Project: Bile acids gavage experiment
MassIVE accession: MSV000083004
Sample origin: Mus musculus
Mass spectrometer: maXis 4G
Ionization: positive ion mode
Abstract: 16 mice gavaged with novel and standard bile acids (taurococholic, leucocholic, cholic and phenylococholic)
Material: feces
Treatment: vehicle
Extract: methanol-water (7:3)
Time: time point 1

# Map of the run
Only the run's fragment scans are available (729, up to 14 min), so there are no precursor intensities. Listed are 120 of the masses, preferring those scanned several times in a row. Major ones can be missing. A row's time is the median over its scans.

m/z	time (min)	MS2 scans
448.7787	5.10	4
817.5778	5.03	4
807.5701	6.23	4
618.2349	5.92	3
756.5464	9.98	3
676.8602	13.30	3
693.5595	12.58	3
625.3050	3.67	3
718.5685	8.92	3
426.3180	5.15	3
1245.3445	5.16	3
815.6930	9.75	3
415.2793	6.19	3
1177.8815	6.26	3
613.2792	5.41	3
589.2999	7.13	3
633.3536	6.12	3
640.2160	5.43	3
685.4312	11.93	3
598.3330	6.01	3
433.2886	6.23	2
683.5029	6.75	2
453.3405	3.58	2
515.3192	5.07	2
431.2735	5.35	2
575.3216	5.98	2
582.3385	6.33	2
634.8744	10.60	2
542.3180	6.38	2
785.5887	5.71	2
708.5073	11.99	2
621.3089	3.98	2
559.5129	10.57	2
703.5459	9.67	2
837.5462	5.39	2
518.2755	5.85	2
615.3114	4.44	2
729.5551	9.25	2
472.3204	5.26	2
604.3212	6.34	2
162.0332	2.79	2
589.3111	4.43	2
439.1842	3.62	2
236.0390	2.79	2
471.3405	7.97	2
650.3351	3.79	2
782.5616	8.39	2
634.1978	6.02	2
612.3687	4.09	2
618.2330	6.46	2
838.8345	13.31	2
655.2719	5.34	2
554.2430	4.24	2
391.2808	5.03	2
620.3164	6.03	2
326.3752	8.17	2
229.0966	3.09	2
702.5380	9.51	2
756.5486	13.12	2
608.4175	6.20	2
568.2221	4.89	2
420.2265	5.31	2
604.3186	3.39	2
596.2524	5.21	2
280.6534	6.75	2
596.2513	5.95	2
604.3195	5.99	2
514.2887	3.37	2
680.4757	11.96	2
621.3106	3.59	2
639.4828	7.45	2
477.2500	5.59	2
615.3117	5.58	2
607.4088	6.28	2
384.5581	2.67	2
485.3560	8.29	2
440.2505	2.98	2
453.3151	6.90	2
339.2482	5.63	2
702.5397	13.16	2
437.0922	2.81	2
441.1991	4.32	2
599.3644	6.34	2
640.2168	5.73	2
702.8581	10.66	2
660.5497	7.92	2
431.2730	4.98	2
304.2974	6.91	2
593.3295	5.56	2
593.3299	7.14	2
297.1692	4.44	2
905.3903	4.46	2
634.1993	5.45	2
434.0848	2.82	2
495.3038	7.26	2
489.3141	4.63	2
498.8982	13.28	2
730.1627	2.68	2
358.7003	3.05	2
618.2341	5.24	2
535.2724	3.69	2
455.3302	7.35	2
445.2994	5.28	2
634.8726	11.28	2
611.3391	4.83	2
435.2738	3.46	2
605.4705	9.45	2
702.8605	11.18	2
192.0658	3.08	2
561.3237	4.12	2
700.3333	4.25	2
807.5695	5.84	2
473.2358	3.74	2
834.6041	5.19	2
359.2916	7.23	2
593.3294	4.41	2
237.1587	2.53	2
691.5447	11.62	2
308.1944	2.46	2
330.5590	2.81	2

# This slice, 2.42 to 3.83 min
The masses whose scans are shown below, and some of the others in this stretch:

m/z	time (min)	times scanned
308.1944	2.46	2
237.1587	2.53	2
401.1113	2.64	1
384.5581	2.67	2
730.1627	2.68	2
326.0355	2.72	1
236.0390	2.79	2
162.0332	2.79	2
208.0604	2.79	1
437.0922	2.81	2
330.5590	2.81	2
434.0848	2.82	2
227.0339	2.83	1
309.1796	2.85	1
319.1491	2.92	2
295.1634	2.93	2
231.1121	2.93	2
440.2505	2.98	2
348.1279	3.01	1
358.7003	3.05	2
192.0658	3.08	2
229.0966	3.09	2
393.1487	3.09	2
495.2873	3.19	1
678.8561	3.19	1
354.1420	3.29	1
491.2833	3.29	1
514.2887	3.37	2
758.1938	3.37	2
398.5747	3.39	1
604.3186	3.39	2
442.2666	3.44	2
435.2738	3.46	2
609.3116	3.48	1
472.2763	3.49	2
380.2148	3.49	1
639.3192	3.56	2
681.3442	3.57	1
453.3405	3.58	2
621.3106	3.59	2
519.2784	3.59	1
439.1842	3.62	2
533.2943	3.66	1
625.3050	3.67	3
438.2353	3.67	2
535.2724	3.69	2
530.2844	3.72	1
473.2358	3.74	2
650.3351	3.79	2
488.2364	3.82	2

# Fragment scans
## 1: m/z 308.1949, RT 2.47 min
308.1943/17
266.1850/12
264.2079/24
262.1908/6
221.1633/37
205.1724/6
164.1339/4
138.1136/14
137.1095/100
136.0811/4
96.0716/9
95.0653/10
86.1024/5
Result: Losses from the precursor: C2H2O to 266.1850, CO2 to 264.2079. Best ion formula, uncertain: C16H26N3O3+. This scan alone may not settle the call. Much of the strong signal is not assigned to this ion.

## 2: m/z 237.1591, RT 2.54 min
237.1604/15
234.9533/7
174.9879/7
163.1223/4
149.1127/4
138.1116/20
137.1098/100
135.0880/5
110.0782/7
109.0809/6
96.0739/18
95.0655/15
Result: Best ion formula, uncertain: C13H21N2O2+. This scan alone may not settle the call. Much of the strong signal is not assigned to this ion.

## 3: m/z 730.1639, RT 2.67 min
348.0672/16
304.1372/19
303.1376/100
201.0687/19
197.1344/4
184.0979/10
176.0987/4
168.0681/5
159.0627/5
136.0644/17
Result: [M+H]+ of C23H37N7O14P2S; best candidate, uncertain: 3'-dephospho-acetyl-coenzyme A, CC(=O)SCCNC(=O)CCNC(=O)C(O)C(C)(C)COP(=O)(O)OP(=O)(O)OCC1OC(n2cnc3c(N)ncnc32)C(O)C1O. (p = 0.69). Likely class: Fatty Acyls.
Structure candidates for C23H37N7O14P2S [M+H]+, most likely first:
  3'-dephospho-acetyl-coenzyme A, CC(=O)SCCNC(=O)CCNC(=O)C(O)C(C)(C)COP(=O)(O)OP(=O)(O)OCC1OC(n2cnc3c(N)ncnc32)C(O)C1O 0.69
  other 0.31

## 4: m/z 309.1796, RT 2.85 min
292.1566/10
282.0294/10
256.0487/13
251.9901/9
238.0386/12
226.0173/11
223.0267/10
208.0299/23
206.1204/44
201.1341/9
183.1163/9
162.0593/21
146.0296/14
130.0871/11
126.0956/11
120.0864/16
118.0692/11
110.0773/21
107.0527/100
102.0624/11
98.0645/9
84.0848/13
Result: Losses from the precursor: NH3 to 292.1566. Best ion formula, uncertain: C16H25N2O4+. Much of the strong signal is not assigned to this ion.

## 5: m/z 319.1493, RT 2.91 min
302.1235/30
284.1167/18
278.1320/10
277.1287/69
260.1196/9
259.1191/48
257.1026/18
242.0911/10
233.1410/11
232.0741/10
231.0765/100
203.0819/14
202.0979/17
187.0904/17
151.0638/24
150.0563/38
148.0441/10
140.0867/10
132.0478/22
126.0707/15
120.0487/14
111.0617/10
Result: Losses from the precursor: NH3 to 302.1235. C14H19N6O3+; most likely C14H18N6O3 as [M+H]+. No structure assigned. This scan alone may not settle the call. (p = 0.72)

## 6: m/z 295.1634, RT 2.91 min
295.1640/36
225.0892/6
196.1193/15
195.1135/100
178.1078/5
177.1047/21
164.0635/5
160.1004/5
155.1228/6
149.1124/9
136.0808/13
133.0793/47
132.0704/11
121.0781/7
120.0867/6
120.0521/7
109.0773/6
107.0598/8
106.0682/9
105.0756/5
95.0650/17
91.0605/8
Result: C15H23N2O4+; most likely C15H22N2O4 as [M+H]+. No structure assigned.

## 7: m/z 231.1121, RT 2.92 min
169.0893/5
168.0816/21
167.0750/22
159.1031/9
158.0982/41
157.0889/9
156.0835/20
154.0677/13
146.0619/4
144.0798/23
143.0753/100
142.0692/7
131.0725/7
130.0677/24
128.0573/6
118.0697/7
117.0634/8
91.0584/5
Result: The ion is C13H15N2O2+. Much of the strong signal is not assigned to this ion.

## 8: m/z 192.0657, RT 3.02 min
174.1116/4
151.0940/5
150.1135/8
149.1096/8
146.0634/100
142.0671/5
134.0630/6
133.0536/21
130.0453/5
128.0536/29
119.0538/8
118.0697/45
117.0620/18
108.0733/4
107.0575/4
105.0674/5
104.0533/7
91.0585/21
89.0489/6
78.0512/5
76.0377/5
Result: C10H10NO3+; most likely C10H9NO3 as [M+H]+. No structure assigned.

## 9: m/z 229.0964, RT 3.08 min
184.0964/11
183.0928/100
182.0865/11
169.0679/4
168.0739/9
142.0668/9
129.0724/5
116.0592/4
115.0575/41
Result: Losses from the precursor: CH2O2 to 183.0928. C13H13N2O2+; most likely C13H12N2O2 as [M+H]+. No structure assigned. This scan alone may not settle the call. (p = 0.84).
Structure candidates for C13H12N2O2 [M+H]+, most likely first:
  CC1=NC(C(=O)O)Cc2c1[nH]c1ccccc21 0.32
  CC1=NCC(C(=O)O)c2c1[nH]c1ccccc21 0.04
  other 0.64

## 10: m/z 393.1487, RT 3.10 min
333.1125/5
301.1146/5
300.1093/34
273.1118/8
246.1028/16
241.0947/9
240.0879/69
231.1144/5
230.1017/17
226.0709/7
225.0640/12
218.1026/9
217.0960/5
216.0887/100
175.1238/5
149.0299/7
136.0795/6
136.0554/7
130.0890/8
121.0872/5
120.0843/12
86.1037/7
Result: C16H21N6O6+; most likely C16H20N6O6 as [M+H]+. No structure assigned. (p = 0.75).
Structure candidates for C16H20N6O6 [M+H]+, most likely first:
  COC(=O)NC(C(=O)OC)C(O)Cc1c(C)nc2n(C)c3nc[nH]c3c(=O)n12 0.54
  other 0.46

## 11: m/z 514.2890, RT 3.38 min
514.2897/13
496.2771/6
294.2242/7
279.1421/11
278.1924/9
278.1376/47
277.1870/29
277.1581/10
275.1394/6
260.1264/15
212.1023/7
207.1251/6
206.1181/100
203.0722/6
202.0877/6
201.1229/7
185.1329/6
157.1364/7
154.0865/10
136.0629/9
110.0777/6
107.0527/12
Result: Tentative formulas, best first: C28H40N3O6+, score 0.37; C25H44N3O6S+, score 0.10.

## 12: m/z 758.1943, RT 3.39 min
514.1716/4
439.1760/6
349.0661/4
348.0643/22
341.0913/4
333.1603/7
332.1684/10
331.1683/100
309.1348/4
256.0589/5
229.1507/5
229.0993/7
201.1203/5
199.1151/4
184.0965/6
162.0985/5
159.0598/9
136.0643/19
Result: C25H42N7O14P2S+; most likely C25H41N7O14P2S as [M+H]+. No structure assigned. (p = 0.88).
Structure candidates for C25H41N7O14P2S [M+H]+, most likely first:
  CC(C)C(=O)SCCNC(=O)CCNC(=O)C(O)C(C)(C)COP(=O)(O)OP(=O)(O)OCC1OC(n2cnc3c(N)ncnc32)C(O)C1O (in silico) 0.10
  CCCC(=O)SCCNC(=O)CCNC(=O)C(O)C(C)(C)COP(=O)(O)OP(=O)(O)OCC1OC(n2cnc3c(N)ncnc32)C(O)C1O (in silico) 0.09
  other 0.81

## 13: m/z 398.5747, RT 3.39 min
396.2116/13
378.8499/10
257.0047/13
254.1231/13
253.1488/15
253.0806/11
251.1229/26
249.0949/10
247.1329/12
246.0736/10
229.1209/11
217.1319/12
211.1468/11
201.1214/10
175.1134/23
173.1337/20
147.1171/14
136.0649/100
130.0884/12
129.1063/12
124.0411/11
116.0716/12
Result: Small ions: 173.1337 C13H17+, 147.1171 C11H15+, 116.0716 C5H10NO2+.

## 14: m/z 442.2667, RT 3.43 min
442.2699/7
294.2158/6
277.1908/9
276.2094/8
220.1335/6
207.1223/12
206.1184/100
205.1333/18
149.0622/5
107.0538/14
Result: C25H36N3O4+; most likely C25H35N3O4 as [M+H]+. No structure assigned. (p = 0.87). Likely class: Phenols.
Structure candidates for C25H35N3O4 [M+H]+, most likely first:
  NCCCCN(CCCNC(=O)CCc1ccc(O)cc1)C(=O)CCc1ccc(O)cc1 (in silico) 0.11
  O=C(CCc1ccc(O)cc1)NCCCCNCCCNC(=O)CCc1ccc(O)cc1 (in silico) 0.05
  other 0.84

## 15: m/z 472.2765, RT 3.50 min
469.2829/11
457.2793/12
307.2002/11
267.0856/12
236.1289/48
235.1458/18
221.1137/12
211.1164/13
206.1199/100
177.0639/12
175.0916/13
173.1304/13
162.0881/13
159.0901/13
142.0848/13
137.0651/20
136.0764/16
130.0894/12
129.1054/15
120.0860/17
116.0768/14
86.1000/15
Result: The ion is C26H38N3O5+. This scan alone may not settle the call.

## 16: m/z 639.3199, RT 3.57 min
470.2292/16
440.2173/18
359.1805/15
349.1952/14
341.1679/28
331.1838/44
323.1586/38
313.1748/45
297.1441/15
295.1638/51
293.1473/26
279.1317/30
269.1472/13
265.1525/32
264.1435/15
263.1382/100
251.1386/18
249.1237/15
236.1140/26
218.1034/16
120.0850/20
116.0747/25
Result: Best ion formula, uncertain: C30H47N4O11+. (p = 0.64).
Structure candidates for C30H46N4O11 [M+H]+, most likely first:
  CC(C)CC(NC(=O)C(NCC(=O)C(O)C(O)C(O)CO)C(C)O)C(=O)NC(Cc1ccccc1)C(=O)N1CCCC1C(=O)O (in silico) 0.14
  other 0.86

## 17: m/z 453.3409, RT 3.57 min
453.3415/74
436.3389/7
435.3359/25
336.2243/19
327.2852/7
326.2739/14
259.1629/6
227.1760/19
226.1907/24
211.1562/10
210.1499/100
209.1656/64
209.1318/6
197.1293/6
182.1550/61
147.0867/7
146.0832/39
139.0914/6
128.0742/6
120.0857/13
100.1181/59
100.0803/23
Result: Losses from the precursor: H2O to 435.3359. Best ion formula, uncertain: C24H45N4O4+. (p = 0.63)

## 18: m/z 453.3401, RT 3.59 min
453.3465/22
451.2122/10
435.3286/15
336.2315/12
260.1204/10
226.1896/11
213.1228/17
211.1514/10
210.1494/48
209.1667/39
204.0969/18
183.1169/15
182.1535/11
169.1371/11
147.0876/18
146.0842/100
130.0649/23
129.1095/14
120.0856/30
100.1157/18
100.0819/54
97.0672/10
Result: Small ions: 130.0649 C9H8N+.

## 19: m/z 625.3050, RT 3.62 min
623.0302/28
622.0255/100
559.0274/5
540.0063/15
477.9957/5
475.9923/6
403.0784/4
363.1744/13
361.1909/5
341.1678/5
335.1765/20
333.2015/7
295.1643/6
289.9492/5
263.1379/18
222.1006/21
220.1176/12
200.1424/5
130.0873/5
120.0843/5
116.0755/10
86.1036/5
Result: Best ion formula, uncertain: C29H45N4O11+. This scan alone may not settle the call. Much of the strong signal is not assigned to this ion.

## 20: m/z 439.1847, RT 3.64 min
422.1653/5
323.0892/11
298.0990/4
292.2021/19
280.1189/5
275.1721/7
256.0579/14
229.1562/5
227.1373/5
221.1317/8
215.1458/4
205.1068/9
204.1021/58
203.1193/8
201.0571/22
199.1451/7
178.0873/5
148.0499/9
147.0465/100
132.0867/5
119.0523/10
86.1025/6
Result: Best ion formula, uncertain: C24H27N2O6+. This scan alone may not settle the call. Much of the strong signal is not assigned to this ion.

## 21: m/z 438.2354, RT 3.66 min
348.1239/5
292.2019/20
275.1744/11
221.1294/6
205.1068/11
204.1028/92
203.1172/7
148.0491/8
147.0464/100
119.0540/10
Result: [M+H]+ of C25H31N3O4, probably Dicoumaroyl Spermidine, O=C(C=Cc1ccc(O)cc1)NCCCCNCCCNC(=O)C=Cc1ccc(O)cc1. (p = 0.77).
Structure candidates for C25H31N3O4 [M+H]+, most likely first:
  Dicoumaroyl Spermidine, O=C(C=Cc1ccc(O)cc1)NCCCCNCCCNC(=O)C=Cc1ccc(O)cc1 0.77
  O=C1CC(c2ccc(O)cc2)NCCCN(C(=O)C=Cc2ccc(O)cc2)CCCCN1 0.07
  other 0.16

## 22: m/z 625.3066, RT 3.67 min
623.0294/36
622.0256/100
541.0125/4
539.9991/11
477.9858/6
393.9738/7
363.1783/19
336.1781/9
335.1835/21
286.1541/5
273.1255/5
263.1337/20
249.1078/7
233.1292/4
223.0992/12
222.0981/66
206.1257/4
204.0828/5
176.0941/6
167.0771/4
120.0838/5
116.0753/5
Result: C29H45N4O11+; most likely C29H44N4O11 as [M+H]+. No structure assigned. Much of the strong signal is not assigned to this ion.

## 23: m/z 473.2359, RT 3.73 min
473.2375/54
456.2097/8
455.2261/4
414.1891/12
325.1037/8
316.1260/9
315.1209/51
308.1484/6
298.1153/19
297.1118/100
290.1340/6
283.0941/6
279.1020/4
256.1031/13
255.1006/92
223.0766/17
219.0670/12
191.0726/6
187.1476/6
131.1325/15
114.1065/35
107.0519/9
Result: Tentative formulas, best first: C25H31F2N4O3+, score 0.14.

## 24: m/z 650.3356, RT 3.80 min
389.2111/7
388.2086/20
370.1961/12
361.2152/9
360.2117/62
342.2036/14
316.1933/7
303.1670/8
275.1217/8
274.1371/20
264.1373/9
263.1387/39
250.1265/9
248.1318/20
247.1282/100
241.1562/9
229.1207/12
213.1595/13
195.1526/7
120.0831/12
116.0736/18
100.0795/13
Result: C31H48N5O10+; most likely C31H47N5O10 as [M+H]+. No structure assigned. (p = 0.79) Likely class: Carboxylic acids and derivatives.

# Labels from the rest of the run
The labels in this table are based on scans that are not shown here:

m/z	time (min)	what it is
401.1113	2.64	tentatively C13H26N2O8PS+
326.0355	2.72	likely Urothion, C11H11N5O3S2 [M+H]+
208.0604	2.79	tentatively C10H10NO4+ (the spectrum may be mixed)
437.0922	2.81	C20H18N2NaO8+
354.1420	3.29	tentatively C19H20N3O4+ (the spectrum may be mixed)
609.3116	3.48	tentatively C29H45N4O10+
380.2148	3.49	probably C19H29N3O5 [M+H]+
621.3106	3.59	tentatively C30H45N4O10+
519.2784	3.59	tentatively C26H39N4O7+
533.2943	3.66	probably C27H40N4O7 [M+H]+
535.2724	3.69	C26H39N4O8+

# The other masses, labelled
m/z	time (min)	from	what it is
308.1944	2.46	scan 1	tentatively C16H26N3O3+ (the spectrum may be mixed)
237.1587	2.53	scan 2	tentatively C13H21N2O2+ (the spectrum may be mixed)
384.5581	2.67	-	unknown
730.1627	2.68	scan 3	tentatively 3'-dephospho-acetyl-coenzyme A, C23H37N7O14P2S [M+H]+
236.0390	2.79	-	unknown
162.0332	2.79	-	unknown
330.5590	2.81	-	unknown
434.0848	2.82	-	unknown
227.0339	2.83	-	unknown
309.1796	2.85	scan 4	tentatively C16H25N2O4+ (the spectrum may be mixed)
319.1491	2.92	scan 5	probably C14H18N6O3 [M+H]+
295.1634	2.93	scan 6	probably C15H22N2O4 [M+H]+
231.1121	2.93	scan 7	probably C13H15N2O2+ (the spectrum may be mixed)
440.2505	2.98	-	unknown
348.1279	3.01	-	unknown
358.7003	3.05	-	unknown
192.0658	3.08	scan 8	probably C10H9NO3 [M+H]+
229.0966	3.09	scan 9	probably C13H12N2O2 [M+H]+
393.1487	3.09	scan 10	probably C16H20N6O6 [M+H]+
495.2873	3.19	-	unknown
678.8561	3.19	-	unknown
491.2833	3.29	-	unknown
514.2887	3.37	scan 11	unknown
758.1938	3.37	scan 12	probably C25H41N7O14P2S [M+H]+
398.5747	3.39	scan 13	unknown
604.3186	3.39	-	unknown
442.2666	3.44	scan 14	probably C25H35N3O4 [M+H]+
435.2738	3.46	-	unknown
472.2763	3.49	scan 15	probably C26H38N3O5+
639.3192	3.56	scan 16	tentatively C30H47N4O11+
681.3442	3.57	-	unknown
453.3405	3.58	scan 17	tentatively C24H45N4O4+
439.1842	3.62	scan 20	tentatively C24H27N2O6+ (the spectrum may be mixed)
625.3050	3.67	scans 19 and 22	probably C29H44N4O11 [M+H]+ (the spectrum may be mixed)
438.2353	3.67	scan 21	likely Dicoumaroyl Spermidine, C25H31N3O4 [M+H]+
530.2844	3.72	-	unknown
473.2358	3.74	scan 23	unknown
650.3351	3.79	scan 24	probably C31H47N5O10 [M+H]+
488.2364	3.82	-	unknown